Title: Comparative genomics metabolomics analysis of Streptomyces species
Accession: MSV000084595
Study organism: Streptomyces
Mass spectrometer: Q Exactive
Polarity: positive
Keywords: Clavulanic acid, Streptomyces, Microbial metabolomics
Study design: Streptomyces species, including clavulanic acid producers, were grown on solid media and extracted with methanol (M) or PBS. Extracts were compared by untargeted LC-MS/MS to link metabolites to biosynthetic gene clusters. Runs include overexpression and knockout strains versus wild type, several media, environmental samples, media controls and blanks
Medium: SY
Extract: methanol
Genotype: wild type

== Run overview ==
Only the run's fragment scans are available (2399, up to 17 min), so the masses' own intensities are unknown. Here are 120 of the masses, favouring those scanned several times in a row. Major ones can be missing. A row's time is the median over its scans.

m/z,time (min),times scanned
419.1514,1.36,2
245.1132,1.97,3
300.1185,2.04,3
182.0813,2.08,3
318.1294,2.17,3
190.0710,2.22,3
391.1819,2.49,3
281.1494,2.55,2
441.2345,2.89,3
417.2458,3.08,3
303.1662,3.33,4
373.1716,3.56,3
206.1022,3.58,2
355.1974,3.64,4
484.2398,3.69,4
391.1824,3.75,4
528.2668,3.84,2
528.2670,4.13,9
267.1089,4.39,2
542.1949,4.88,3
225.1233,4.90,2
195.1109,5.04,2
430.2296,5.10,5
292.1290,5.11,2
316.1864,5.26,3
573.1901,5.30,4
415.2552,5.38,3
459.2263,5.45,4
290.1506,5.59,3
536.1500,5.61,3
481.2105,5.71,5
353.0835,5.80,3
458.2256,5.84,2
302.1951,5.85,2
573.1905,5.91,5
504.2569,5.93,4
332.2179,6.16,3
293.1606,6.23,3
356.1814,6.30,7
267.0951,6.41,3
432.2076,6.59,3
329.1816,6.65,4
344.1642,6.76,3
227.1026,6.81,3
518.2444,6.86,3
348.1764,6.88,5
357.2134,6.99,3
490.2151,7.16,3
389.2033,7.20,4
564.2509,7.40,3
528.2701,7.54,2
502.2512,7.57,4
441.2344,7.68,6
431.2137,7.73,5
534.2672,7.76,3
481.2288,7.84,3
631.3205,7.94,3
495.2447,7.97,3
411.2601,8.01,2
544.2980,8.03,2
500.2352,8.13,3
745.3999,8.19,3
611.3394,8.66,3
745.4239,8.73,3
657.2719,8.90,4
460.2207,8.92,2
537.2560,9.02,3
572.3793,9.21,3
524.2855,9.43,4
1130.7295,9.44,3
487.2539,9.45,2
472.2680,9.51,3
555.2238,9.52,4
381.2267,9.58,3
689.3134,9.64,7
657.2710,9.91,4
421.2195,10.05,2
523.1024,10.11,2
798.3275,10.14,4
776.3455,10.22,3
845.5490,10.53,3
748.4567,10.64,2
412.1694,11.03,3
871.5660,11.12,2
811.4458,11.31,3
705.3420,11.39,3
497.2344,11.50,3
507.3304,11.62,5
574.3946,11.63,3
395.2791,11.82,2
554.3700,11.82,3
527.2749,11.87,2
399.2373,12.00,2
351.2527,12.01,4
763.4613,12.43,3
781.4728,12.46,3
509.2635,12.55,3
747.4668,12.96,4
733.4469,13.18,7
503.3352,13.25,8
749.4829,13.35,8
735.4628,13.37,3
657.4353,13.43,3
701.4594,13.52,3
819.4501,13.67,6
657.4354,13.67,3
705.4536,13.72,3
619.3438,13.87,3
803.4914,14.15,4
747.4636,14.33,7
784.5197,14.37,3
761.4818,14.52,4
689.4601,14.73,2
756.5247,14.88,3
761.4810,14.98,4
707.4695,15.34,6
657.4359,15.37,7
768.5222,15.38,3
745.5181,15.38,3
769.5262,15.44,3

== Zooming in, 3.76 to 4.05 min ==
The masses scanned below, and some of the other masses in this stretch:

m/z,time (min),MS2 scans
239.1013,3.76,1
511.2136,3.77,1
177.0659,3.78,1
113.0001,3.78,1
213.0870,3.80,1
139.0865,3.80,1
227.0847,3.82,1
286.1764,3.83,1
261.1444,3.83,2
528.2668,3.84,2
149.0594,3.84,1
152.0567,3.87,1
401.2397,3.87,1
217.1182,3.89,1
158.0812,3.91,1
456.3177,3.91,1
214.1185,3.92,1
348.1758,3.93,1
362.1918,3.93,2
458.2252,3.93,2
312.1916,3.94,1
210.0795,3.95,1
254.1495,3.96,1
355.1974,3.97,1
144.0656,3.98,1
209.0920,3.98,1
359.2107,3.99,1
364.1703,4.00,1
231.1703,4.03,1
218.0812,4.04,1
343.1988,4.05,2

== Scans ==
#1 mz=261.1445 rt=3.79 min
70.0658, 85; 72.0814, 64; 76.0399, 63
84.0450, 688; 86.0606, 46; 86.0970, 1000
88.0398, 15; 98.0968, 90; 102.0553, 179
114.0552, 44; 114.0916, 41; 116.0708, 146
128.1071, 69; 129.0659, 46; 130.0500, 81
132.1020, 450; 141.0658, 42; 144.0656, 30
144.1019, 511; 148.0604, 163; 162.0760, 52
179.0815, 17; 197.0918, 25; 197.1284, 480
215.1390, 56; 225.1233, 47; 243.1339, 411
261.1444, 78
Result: C11H21N2O5+; most likely C11H20N2O5 as [M+H]+. No structure assigned. Estimated probability 0.97. Class: Carboxylic acids and derivatives.
Peak assignments:
- 70.0658 = C4H8N+ (C7H13NO5 lost)
- 72.0814 = C4H10N+ (C7H11NO5 lost)
- 76.0399 = C2H6NO2+ (C9H15NO3 lost)
- 84.0450 = C4H6NO+ (C7H15NO4 lost)
- 86.0606 = C4H8NO+ (C7H13NO4 lost)
- 86.0970 = C5H12N+ (C6H9NO5 lost)
- 98.0968 = C6H12N+ (C5H9NO5 lost)
- 102.0553 = C4H8NO2+ (C7H13NO3 lost)
- 114.0552 = C5H8NO2+ (C6H13NO3 lost)
- 114.0916 = C6H12NO+ (C5H9NO4 lost)
- 116.0708 = C5H10NO2+ (C6H11NO3 lost)
- 128.1071 = C7H14NO+ (C4H7NO4 lost)
- 129.0659 = C5H9N2O2+ (C6H12O3 lost)
- 130.0500 = C5H8NO3+ (C6H13NO2 lost)
- 132.1020 = C6H14NO2+ (C5H7NO3 lost)
- 141.0658 = C6H9N2O2+ (C5H12O3 lost)
- 144.1019 = C7H14NO2+ (C4H7NO3 lost)
- 148.0604 = C5H10NO4+ (C6H11NO lost)
- 162.0760 = C6H12NO4+ (C5H9NO lost)
- 197.1284 = C10H17N2O2+ (CH2O2 + H2O lost)
- 215.1390 = C10H19N2O3+ (CH2O2 lost)
- 225.1233 = C11H17N2O3+ (2 H2O lost)
- 243.1339 = C11H19N2O4+ (H2O lost)
- 261.1444 = C11H21N2O5+ precursor

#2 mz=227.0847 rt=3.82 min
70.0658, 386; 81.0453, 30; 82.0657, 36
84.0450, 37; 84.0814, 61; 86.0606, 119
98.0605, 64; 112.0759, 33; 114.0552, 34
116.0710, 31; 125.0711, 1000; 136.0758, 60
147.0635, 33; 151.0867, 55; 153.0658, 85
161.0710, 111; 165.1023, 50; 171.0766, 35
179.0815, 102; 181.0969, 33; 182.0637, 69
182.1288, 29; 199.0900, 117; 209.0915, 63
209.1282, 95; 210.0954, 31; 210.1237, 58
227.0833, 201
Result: Ion formula probably C10H15N2O2S+. Estimated probability 0.69.
Peak assignments:
- 70.0658 = C4H8N+ (C6H7NO2S lost)
- 84.0814 = C5H10N+ (C5H5NO2S lost)
- 86.0606 = C4H8NO+ (C6H7NOS lost)
- 98.0605 = C5H8NO+ (C5H7NOS lost)
- 125.0711 = C6H9N2O+ (C4H6OS lost)
- 136.0758 = C8H10NO+ (C2H5NOS lost)
- 151.0867 = C8H11N2O+ (C2H4OS lost)
- 153.0658 = C7H9N2O2+ (C3H6S lost)
- 161.0710 = C9H9N2O+
- 165.1023 = C9H13N2O+ (CH2OS lost)
- 179.0815 = C9H11N2O2+ (CH4S lost)
- 182.0637 = C9H12NOS+ (CH3NO lost)
- 199.0900 = C9H15N2OS+ (CO lost)
- 227.0833 = C10H15N2O2S+ precursor

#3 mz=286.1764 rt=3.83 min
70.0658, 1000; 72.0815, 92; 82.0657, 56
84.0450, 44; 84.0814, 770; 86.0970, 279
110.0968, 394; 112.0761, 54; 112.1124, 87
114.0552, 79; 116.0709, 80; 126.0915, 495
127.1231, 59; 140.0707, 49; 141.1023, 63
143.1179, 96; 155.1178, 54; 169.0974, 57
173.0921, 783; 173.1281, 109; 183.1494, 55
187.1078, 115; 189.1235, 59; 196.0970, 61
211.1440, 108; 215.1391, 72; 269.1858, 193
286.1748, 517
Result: Precursor loses C2H5NO2 to 211.1440. Fragments with one fitting formula: 173.0921 C7H13N2O3+, 169.0974 C8H13N2O2+, 155.1178 C8H15N2O+, 143.1179 C7H15N2O+, 141.1023 C7H13N2O+, 127.1231 C7H15N2+, 126.0915 C7H12NO+, 116.0709 C5H10NO2+, 114.0552 C5H8NO2+, 112.1124 C7H14N+, 112.0761 C6H10NO+, 110.0968 C7H12N+, 86.0970 C5H12N+, 84.0814 C5H10N+, 82.0657 C5H8N+. Possible markers: 86.0970 (leucine or isoleucine immonium), 84.0814 (lysine or pipecolate immonium).

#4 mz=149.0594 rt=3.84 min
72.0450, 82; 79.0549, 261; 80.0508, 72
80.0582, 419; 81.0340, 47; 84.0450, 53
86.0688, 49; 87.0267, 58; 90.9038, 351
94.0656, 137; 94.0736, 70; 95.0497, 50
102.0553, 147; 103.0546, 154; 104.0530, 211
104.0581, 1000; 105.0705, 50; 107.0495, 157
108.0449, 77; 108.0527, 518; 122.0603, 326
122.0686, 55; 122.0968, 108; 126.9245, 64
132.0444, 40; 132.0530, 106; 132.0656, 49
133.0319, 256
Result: C9H9O2+; most likely C9H8O2 as [M+H]+. No structure assigned. Some main peaks are unassigned, so the spectrum may be mixed.

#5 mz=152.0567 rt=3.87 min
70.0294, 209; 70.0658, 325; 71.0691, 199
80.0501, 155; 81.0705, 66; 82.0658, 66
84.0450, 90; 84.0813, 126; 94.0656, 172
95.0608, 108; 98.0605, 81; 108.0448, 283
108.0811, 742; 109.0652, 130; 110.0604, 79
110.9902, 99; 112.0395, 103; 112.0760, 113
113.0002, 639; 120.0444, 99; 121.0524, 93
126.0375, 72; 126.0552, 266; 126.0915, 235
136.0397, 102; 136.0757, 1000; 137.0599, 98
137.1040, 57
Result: Ion formula probably C5H6N5O+. A better scan would help confirm this. Some main peaks are unassigned, so the spectrum may be mixed.

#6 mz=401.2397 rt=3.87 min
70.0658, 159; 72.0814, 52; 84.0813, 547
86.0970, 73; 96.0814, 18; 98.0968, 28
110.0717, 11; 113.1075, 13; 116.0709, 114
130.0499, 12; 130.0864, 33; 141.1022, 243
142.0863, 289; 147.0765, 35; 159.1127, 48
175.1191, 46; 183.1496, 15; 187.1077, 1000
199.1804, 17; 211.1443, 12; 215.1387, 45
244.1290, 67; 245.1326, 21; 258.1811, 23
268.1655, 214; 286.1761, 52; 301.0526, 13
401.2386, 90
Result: C18H33N4O6+; most likely C18H32N4O6 as [M+H]+. No structure assigned. Estimated probability 1.00. Class: Carboxylic acids and derivatives.
Peak assignments:
- 70.0658 = C4H8N+
- 72.0814 = C4H10N+
- 84.0813 = C5H10N+
- 86.0970 = C5H12N+
- 116.0709 = C5H10NO2+
- 141.1022 = C7H13N2O+
- 142.0863 = C7H12NO2+
- 159.1127 = C7H15N2O2+
- 175.1191 = C6H15N4O2+
- 187.1077 = C8H15N2O3+
- 215.1387 = C10H19N2O3+ (C8H14N2O3 lost)
- 244.1290 = C10H18N3O4+ (C8H15NO2 lost)
- 268.1655 = C13H22N3O3+ (C5H11NO3 lost)
- 286.1761 = C13H24N3O4+ (C5H9NO2 lost)
- 401.2386 = C18H33N4O6+ precursor
Possible structures for C18H32N4O6 [M+H]+ (probability):
- CC(C)C(NC(=O)C(N)CCCCNCC(=O)O)C(=O)N1CCCC1C(=O)O (in silico), p=0.18
- something else, p=0.82

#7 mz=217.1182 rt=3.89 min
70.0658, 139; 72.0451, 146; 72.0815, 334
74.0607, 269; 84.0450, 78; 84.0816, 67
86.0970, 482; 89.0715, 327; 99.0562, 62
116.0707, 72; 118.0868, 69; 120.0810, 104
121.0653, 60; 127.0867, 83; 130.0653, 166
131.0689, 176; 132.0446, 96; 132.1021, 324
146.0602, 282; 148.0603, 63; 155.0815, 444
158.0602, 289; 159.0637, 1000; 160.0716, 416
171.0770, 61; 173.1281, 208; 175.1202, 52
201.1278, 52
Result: Ion formula probably C9H17N2O4+. Possibly formed in the source. Estimated probability 0.87.
Peak assignments:
- 70.0658 = C4H8N+ (C5H9NO4 lost)
- 72.0451 = C3H6NO+ (C6H11NO3 lost)
- 72.0815 = C4H10N+ (C5H7NO4 lost)
- 74.0607 = C3H8NO+ (C6H9NO3 lost)
- 84.0450 = C4H6NO+ (C5H11NO3 lost)
- 84.0816 = C5H10N+ (C4H7NO4 lost)
- 86.0970 = C5H12N+ (C4H5NO4 lost)
- 89.0715 = C3H9N2O+ (C6H8O3 lost)
- 99.0562 = C4H7N2O+ (C5H10O3 lost)
- 116.0707 = C5H10NO2+ (C4H7NO2 lost)
- 118.0868 = C5H12NO2+ (C4H5NO2 lost)
- 120.0810 = C8H10N+
- 121.0653 = C8H9O+
- 127.0867 = C6H11N2O+ (C3H6O3 lost)
- 132.0446 = C8H6NO+
- 132.1021 = C6H14NO2+ (C3H3NO2 lost)
- 146.0602 = C9H8NO+
- 148.0603 = C5H10NO4+ (C4H7N lost)
- 155.0815 = C7H11N2O2+ (C2H6O2 lost)
- 171.0770 = C7H11N2O3+ (C2H6O lost)
- 173.1281 = C8H17N2O2+ (CO2 lost)

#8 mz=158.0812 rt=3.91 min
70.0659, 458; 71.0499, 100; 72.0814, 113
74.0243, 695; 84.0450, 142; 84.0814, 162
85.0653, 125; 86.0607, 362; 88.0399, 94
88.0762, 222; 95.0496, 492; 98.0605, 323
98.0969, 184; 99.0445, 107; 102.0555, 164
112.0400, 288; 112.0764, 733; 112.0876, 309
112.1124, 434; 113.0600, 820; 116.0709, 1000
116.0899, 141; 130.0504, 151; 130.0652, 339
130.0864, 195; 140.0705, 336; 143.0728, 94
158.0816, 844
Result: C7H12NO3+; most likely C7H11NO3 as [M+H]+. No structure assigned. Estimated probability 0.84.
Peak assignments:
- 70.0659 = C4H8N+ (C3H4O3 lost)
- 71.0499 = C4H7O+ (C3H5NO2 lost)
- 72.0814 = C4H10N+ (C3H2O3 lost)
- 74.0243 = C2H4NO2+ (C5H8O lost)
- 84.0450 = C4H6NO+ (C3H6O2 lost)
- 84.0814 = C5H10N+ (C2H2O3 lost)
- 85.0653 = C5H9O+ (C2H3NO2 lost)
- 86.0607 = C4H8NO+ (C3H4O2 lost)
- 88.0399 = C3H6NO2+ (C4H6O lost)
- 88.0762 = C4H10NO+ (C3H2O2 lost)
- 95.0496 = C6H7O+ (CH5NO2 lost)
- 98.0605 = C5H8NO+ (C2H4O2 lost)
- 99.0445 = C5H7O2+ (C2H5NO lost)
- 102.0555 = C4H8NO2+ (C3H4O lost)
- 112.0400 = C5H6NO2+ (C2H6O lost)
- 112.0764 = C6H10NO+ (CH2O2 lost)
- 113.0600 = C6H9O2+ (CH3NO lost)
- 116.0709 = C5H10NO2+ (C2H2O lost)
- 130.0504 = C5H8NO3+ (C2H4 lost)
- 130.0864 = C6H12NO2+ (CO lost)
- 140.0705 = C7H10NO2+ (H2O lost)
- 158.0816 = C7H12NO3+ precursor

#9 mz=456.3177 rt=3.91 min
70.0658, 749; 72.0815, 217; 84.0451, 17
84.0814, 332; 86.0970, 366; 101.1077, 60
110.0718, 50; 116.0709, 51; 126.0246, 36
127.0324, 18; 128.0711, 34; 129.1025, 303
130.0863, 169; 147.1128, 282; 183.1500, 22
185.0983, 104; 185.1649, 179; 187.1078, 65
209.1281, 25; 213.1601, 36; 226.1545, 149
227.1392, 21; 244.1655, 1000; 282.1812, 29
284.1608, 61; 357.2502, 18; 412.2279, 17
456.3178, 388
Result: C22H42N5O5+; most likely C22H41N5O5 as [M+H]+. No structure assigned. Estimated probability 0.99. Class: Polypeptides.
Peak assignments:
- 70.0658 = C4H8N+
- 72.0815 = C4H10N+
- 84.0814 = C5H10N+
- 86.0970 = C5H12N+
- 101.1077 = C5H13N2+
- 110.0718 = C5H8N3+
- 116.0709 = C5H10NO2+
- 129.1025 = C6H13N2O+
- 130.0863 = C6H12NO2+
- 147.1128 = C6H15N2O2+
- 185.1649 = C10H21N2O+
- 187.1078 = C8H15N2O3+
- 226.1545 = C11H20N3O2+
- 244.1655 = C11H22N3O3+
- 284.1608 = C13H22N3O4+ (C9H20N2O lost)
- 456.3178 = C22H42N5O5+ precursor
Possible structures for C22H41N5O5 [M+H]+ (probability):
- CC(C)CC(N)C(=O)NC(C(=O)N1CCCC1C(=O)NC(CCCCN)C(=O)O)C(C)C (in silico), p=0.04
- CCC(C)C(NC(=O)C(N)C(C)C)C(=O)N1CCCC1C(=O)NC(CCCCN)C(=O)O (in silico), p=0.03
- CC(C)CC(NC(=O)C(N)C(C)C)C(=O)N1CCCC1C(=O)NC(CCCCN)C(=O)O (in silico), p=0.03
- something else, p=0.90

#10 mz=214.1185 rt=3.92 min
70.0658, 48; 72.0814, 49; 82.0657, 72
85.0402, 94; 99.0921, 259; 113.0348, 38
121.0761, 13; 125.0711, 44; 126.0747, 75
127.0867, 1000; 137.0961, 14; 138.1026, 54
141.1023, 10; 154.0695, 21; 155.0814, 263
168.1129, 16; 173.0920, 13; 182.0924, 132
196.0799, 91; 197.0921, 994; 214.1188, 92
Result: C9H16N3O3+; most likely C9H15N3O3 as [M+H]+. No structure assigned. Estimated probability 0.92. Class: Carboxylic acids and derivatives.
Peak assignments:
- 70.0658 = C4H8N+ (C5H8N2O3 lost)
- 72.0814 = C4H10N+ (C5H6N2O3 lost)
- 82.0657 = C5H8N+ (C4H8N2O3 lost)
- 85.0402 = C3H5N2O+ (C6H11NO2 lost)
- 99.0921 = C5H11N2+ (C4H5NO3 lost)
- 125.0711 = C6H9N2O+ (C3H7NO2 lost)
- 127.0867 = C6H11N2O+ (C3H5NO2 lost)
- 138.1026 = C7H12N3+ (C2H4O3 lost)
- 155.0814 = C7H11N2O2+ (C2H5NO lost)
- 182.0924 = C8H12N3O2+ (CH4O lost)
- 197.0921 = C9H13N2O3+ (NH3 lost)
- 214.1188 = C9H16N3O3+ precursor
Possible structures for C9H15N3O3 [M+H]+ (probability):
- 2-[(2S,5S)-3,6-dioxo-5-propan-2-ylpiperazin-2-yl]acetamide, CC(C)C1NC(=O)C(CC(N)=O)NC1=O (in silico), p=0.19
- something else, p=0.81

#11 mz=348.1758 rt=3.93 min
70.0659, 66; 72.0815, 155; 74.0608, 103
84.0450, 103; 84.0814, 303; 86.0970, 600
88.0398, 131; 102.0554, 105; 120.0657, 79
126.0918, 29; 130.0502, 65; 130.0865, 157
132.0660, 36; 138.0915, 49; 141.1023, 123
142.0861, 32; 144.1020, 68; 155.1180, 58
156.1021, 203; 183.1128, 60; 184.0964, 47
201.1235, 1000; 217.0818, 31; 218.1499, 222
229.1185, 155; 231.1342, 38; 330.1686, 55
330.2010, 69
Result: Tentatively Ile-Asp-Thr, CCC(C)C(N)C(=O)NC(CC(=O)O)C(=O)NC(C(=O)O)C(C)O or a related isomer (C14H25N3O7, [M+H]+). Estimated probability 0.51.
Peak assignments:
- 70.0659 = C4H8N+
- 72.0815 = C4H10N+
- 74.0608 = C3H8NO+
- 84.0450 = C4H6NO+
- 84.0814 = C5H10N+
- 86.0970 = C5H12N+
- 88.0398 = C3H6NO2+
- 102.0554 = C4H8NO2+
- 120.0657 = C4H10NO3+
- 130.0502 = C5H8NO3+
- 130.0865 = C6H12NO2+
- 138.0915 = C8H12NO+
- 141.1023 = C7H13N2O+
- 144.1020 = C7H14NO2+
- 155.1180 = C8H15N2O+ (C6H11NO6 lost)
- 156.1021 = C8H14NO2+ (C6H12N2O5 lost)
- 183.1128 = C9H15N2O2+ (C5H11NO5 lost)
- 184.0964 = C9H14NO3+ (C5H12N2O4 lost)
- 201.1235 = C9H17N2O3+ (C5H9NO4 lost)
- 218.1499 = C9H20N3O3+ (C5H6O4 lost)
- 229.1185 = C10H17N2O4+ (C4H9NO3 lost)
Possible structures for C14H25N3O7 [M+H]+ (probability):
- Ile-Asp-Thr, CCC(C)C(N)C(=O)NC(CC(=O)O)C(=O)NC(C(=O)O)C(C)O, p=0.31
- Leu-Asp-Thr, CC(C)CC(N)C(=O)NC(CC(=O)O)C(=O)NC(C(=O)O)C(C)O, p=0.05
- something else, p=0.64

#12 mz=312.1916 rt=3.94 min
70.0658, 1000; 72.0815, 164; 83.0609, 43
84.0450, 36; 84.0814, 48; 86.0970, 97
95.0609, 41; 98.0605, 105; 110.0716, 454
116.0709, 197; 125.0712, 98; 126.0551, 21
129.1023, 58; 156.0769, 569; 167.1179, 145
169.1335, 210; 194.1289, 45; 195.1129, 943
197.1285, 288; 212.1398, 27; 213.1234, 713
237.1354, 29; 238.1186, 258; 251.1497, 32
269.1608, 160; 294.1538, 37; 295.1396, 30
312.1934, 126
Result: [M+H]+ of C15H25N3O4; probably Val-pro-pro, CC(C)C(N)C(=O)N1CCCC1C(=O)N1CCCC1C(=O)O or a near isomer. Estimated probability 0.86. Class: Polypeptides. A better scan would help confirm this.
Peak assignments:
- 70.0658 = C4H8N+
- 72.0815 = C4H10N+
- 83.0609 = C4H7N2+
- 84.0814 = C5H10N+
- 86.0970 = C5H12N+
- 95.0609 = C5H7N2+
- 98.0605 = C5H8NO+
- 110.0716 = C5H8N3+
- 116.0709 = C5H10NO2+ (C10H16N2O2 lost)
- 125.0712 = C6H9N2O+ (C9H17NO3 lost)
- 129.1023 = C6H13N2O+ (C9H13NO3 lost)
- 156.0769 = C6H10N3O2+ (C9H16O2 lost)
- 167.1179 = C9H15N2O+ (C6H11NO3 lost)
- 169.1335 = C9H17N2O+ (C6H9NO3 lost)
- 194.1289 = C10H16N3O+ (C5H10O3 lost)
- 195.1129 = C10H15N2O2+ (C5H11NO2 lost)
- 197.1285 = C10H17N2O2+ (C5H9NO2 lost)
- 213.1234 = C10H17N2O3+ (C5H9NO lost)
- 238.1186 = C11H16N3O3+ (C4H10O lost)
- 312.1934 = C15H26N3O4+ precursor

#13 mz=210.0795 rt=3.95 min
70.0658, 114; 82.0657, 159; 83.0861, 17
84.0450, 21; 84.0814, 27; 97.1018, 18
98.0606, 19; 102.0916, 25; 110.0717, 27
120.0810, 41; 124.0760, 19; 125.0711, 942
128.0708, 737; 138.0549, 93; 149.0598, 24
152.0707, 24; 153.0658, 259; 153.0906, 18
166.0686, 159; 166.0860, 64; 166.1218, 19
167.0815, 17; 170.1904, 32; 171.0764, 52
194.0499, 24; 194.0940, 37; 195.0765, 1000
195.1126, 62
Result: Ion formula probably C7H16NO4S+. A better scan would help confirm this. Some main peaks are unassigned, so the spectrum may be mixed.

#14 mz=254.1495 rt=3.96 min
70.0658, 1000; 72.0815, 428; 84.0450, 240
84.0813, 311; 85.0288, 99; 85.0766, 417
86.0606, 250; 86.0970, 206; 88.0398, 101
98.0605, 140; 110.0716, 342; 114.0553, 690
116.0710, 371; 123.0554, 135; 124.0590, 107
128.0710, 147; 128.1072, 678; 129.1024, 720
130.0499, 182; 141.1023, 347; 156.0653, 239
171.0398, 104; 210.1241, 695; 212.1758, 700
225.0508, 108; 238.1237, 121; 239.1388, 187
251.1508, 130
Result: Fragments with one fitting formula: 156.0653 C7H10NO3+, 141.1023 C7H13N2O+, 130.0499 C5H8NO3+, 129.1024 C6H13N2O+, 128.1072 C7H14NO+, 128.0710 C6H10NO2+, 123.0554 C6H7N2O+, 116.0710 C5H10NO2+, 114.0553 C5H8NO2+, 110.0716 C5H8N3+, 98.0605 C5H8NO+, 88.0398 C3H6NO2+, 86.0970 C5H12N+, 86.0606 C4H8NO+, 85.0766 C4H9N2+, 85.0288 C4H5O2+, 84.0813 C5H10N+. Possible markers: 110.0716 (histidine immonium), 86.0970 (leucine or isoleucine immonium), 84.0813 (lysine or pipecolate immonium).

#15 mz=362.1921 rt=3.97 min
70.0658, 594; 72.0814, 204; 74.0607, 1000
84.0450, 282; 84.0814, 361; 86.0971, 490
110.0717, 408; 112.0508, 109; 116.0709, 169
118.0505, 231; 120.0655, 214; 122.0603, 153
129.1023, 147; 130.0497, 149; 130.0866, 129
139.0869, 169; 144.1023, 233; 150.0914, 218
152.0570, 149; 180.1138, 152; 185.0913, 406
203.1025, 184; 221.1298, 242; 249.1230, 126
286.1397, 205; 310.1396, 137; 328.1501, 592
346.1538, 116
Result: C15H28N3O7+; most likely C15H27N3O7 as [M+H]+. No structure assigned. Estimated probability 0.98.
Peak assignments:
- 70.0658 = C4H8N+
- 72.0814 = C4H10N+
- 74.0607 = C3H8NO+
- 84.0450 = C4H6NO+
- 84.0814 = C5H10N+
- 86.0971 = C5H12N+
- 110.0717 = C5H8N3+
- 112.0508 = C4H6N3O+
- 116.0709 = C5H10NO2+
- 118.0505 = C4H8NO3+
- 120.0655 = C4H10NO3+
- 122.0603 = C7H8NO+
- 129.1023 = C6H13N2O+
- 130.0497 = C5H8NO3+
- 130.0866 = C6H12NO2+
- 139.0869 = C7H11N2O+
- 144.1023 = C7H14NO2+
- 150.0914 = C9H12NO+
- 180.1138 = C9H14N3O+ (C6H14O6 lost)
- 203.1025 = C8H15N2O4+ (C7H13NO3 lost)
- 221.1298 = C12H17N2O2+
- 249.1230 = C13H17N2O3+
- 286.1397 = C12H20N3O5+ (C3H8O2 lost)
- 310.1396 = C14H20N3O5+
- 328.1501 = C14H22N3O6+

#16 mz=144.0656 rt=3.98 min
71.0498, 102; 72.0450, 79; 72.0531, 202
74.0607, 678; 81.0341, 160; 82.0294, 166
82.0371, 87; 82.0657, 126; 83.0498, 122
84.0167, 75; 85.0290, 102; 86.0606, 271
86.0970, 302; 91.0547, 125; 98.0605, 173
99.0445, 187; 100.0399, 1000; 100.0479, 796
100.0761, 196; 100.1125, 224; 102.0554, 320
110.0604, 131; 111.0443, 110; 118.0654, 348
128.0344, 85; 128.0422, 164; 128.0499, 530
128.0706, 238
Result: The ion is C6H10NO3+. Estimated probability 0.99.
Peak assignments:
- 71.0498 = C4H7O+ (C2H3NO2 lost)
- 72.0450 = C3H6NO+ (C3H4O2 lost)
- 74.0607 = C3H8NO+ (C3H2O2 lost)
- 81.0341 = C5H5O+ (CH5NO2 lost)
- 82.0294 = C4H4NO+ (C2H6O2 lost)
- 82.0657 = C5H8N+ (CH2O3 lost)
- 83.0498 = C5H7O+ (CH3NO2 lost)
- 85.0290 = C4H5O2+ (C2H5NO lost)
- 86.0606 = C4H8NO+ (C2H2O2 lost)
- 98.0605 = C5H8NO+ (CH2O2 lost)
- 99.0445 = C5H7O2+ (CH3NO lost)
- 100.0399 = C4H6NO2+ (C2H4O lost)
- 100.0761 = C5H10NO+ (CO2 lost)
- 102.0554 = C4H8NO2+ (C2H2O lost)
- 128.0344 = C5H6NO3+ (CH4 lost)

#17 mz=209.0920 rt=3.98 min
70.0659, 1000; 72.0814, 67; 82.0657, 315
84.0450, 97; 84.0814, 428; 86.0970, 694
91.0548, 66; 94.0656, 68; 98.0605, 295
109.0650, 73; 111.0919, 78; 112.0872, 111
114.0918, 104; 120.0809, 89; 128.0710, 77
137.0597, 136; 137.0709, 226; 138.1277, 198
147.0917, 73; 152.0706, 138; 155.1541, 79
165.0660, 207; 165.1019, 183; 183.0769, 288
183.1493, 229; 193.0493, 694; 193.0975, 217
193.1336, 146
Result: C10H13N2O3+; most likely C10H12N2O3 as [M+H]+. No structure assigned. Estimated probability 0.80.
Peak assignments:
- 70.0659 = C4H8N+ (C6H5NO3 lost)
- 72.0814 = C4H10N+ (C6H3NO3 lost)
- 82.0657 = C5H8N+ (C5H5NO3 lost)
- 84.0450 = C4H6NO+ (C6H7NO2 lost)
- 84.0814 = C5H10N+ (C5H3NO3 lost)
- 91.0548 = C7H7+ (C3H6N2O3 lost)
- 94.0656 = C6H8N+ (C4H5NO3 lost)
- 98.0605 = C5H8NO+ (C5H5NO2 lost)
- 109.0650 = C7H9O+ (C3H4N2O2 lost)
- 111.0919 = C6H11N2+ (C4H2O3 lost)
- 120.0809 = C8H10N+ (C2H3NO3 lost)
- 128.0710 = C6H10NO2+ (C4H3NO lost)
- 137.0597 = C8H9O2+ (C2H4N2O lost)
- 137.0709 = C7H9N2O+ (C3H4O2 lost)
- 147.0917 = C9H11N2+ (CH2O3 lost)
- 152.0706 = C8H10NO2+ (C2H3NO lost)
- 165.0660 = C8H9N2O2+ (C2H4O lost)
- 165.1019 = C9H13N2O+ (CO2 lost)
- 183.0769 = C8H11N2O3+ (C2H2 lost)

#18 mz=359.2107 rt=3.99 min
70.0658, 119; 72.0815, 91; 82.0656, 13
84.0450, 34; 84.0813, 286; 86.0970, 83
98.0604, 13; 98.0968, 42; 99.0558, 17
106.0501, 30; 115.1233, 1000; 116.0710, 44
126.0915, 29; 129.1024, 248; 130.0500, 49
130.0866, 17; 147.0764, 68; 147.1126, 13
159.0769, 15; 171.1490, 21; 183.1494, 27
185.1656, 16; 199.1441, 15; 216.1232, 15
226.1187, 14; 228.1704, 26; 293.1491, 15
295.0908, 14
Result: Ranked ion formulas (unconfirmed): C16H31N4O3S+ 0.30. Fragments with one fitting formula: 147.0764 C5H11N2O3+, 129.1024 C6H13N2O+, 115.1233 C6H15N2+, 86.0970 C5H12N+, 84.0813 C5H10N+. Possible markers: 84.0813 (lysine or pipecolate immonium).

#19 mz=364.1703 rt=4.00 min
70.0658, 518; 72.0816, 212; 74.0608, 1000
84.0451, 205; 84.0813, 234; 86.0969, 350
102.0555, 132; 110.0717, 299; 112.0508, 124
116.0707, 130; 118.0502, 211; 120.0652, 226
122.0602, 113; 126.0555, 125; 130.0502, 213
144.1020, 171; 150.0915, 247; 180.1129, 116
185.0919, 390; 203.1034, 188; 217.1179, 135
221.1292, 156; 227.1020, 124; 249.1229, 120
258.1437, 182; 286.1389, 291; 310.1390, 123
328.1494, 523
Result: Precursor loses 2 H2O to 328.1494, 3 H2O to 310.1390. Fragments with one fitting formula: 150.0915 C9H12NO+, 144.1020 C7H14NO2+, 130.0502 C5H8NO3+, 126.0555 C6H8NO2+, 122.0602 C7H8NO+, 118.0502 C4H8NO3+, 116.0707 C5H10NO2+, 112.0508 C4H6N3O+, 110.0717 C5H8N3+, 102.0555 C4H8NO2+, 86.0969 C5H12N+, 84.0813 C5H10N+. Possible markers: 110.0717 (histidine immonium), 86.0969 (leucine or isoleucine immonium), 84.0813 (lysine or pipecolate immonium).

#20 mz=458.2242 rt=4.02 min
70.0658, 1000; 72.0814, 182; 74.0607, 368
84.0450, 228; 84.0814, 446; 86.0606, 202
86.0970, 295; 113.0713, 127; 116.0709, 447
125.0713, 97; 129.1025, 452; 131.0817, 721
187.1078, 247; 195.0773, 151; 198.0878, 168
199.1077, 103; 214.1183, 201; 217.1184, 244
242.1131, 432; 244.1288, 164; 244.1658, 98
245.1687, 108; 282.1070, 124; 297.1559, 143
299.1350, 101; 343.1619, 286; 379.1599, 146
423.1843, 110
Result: Ion formula probably C19H32N5O8+. Estimated probability 0.58.
Peak assignments:
- 70.0658 = C4H8N+
- 72.0814 = C4H10N+
- 74.0607 = C3H8NO+
- 84.0450 = C4H6NO+
- 84.0814 = C5H10N+
- 86.0606 = C4H8NO+
- 86.0970 = C5H12N+
- 113.0713 = C5H9N2O+
- 116.0709 = C5H10NO2+
- 125.0713 = C6H9N2O+
- 129.1025 = C6H13N2O+
- 131.0817 = C5H11N2O2+
- 187.1078 = C8H15N2O3+
- 195.0773 = C9H11N2O3+
- 198.0878 = C8H12N3O3+
- 199.1077 = C9H15N2O3+
- 214.1183 = C9H16N3O3+
- 217.1184 = C9H17N2O4+
- 242.1131 = C10H16N3O4+
- 244.1288 = C10H18N3O4+
- 244.1658 = C11H22N3O3+
- 299.1350 = C12H19N4O5+ (C7H13NO3 lost)
- 343.1619 = C14H23N4O6+ (C5H9NO2 lost)

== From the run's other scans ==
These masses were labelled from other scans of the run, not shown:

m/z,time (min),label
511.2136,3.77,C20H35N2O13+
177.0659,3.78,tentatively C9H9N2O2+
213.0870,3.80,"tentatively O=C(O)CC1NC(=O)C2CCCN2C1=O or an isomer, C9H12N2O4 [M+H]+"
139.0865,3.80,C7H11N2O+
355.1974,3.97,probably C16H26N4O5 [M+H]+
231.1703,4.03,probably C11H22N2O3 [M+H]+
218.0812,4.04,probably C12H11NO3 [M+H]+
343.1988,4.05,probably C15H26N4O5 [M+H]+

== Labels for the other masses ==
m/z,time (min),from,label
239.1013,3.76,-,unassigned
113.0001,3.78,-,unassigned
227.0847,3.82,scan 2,tentatively C10H15N2O2S+
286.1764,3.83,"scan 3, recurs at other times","unassigned (perhaps background, or a peak's tail)"
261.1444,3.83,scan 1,probably C11H20N2O5 [M+H]+
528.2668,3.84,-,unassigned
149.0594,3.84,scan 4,probably C9H8O2 [M+H]+ (the spectrum may be mixed)
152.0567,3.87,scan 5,tentatively C5H6N5O+ (the spectrum may be mixed)
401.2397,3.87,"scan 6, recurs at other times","probably C18H32N4O6 [M+H]+ (perhaps background, or a peak's tail)"
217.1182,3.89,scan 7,tentatively C9H17N2O4+
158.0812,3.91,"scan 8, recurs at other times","probably C7H11NO3 [M+H]+ (perhaps background, or a peak's tail)"
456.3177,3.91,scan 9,probably C22H41N5O5 [M+H]+
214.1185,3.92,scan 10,probably C9H15N3O3 [M+H]+
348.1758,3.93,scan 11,"tentatively Ile-Asp-Thr or an isomer, C14H25N3O7 [M+H]+"
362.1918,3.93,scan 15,probably C15H27N3O7 [M+H]+
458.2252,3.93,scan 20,tentatively C19H32N5O8+
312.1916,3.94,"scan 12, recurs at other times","likely Val-pro-pro or an isomer, C15H25N3O4 [M+H]+ (perhaps background, or a peak's tail)"
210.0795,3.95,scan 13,tentatively C7H16NO4S+ (the spectrum may be mixed)
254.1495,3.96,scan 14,unassigned
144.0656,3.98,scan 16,C6H10NO3+
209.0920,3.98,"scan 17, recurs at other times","probably C10H12N2O3 [M+H]+ (perhaps background, or a peak's tail)"
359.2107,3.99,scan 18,unassigned
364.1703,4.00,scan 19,unassigned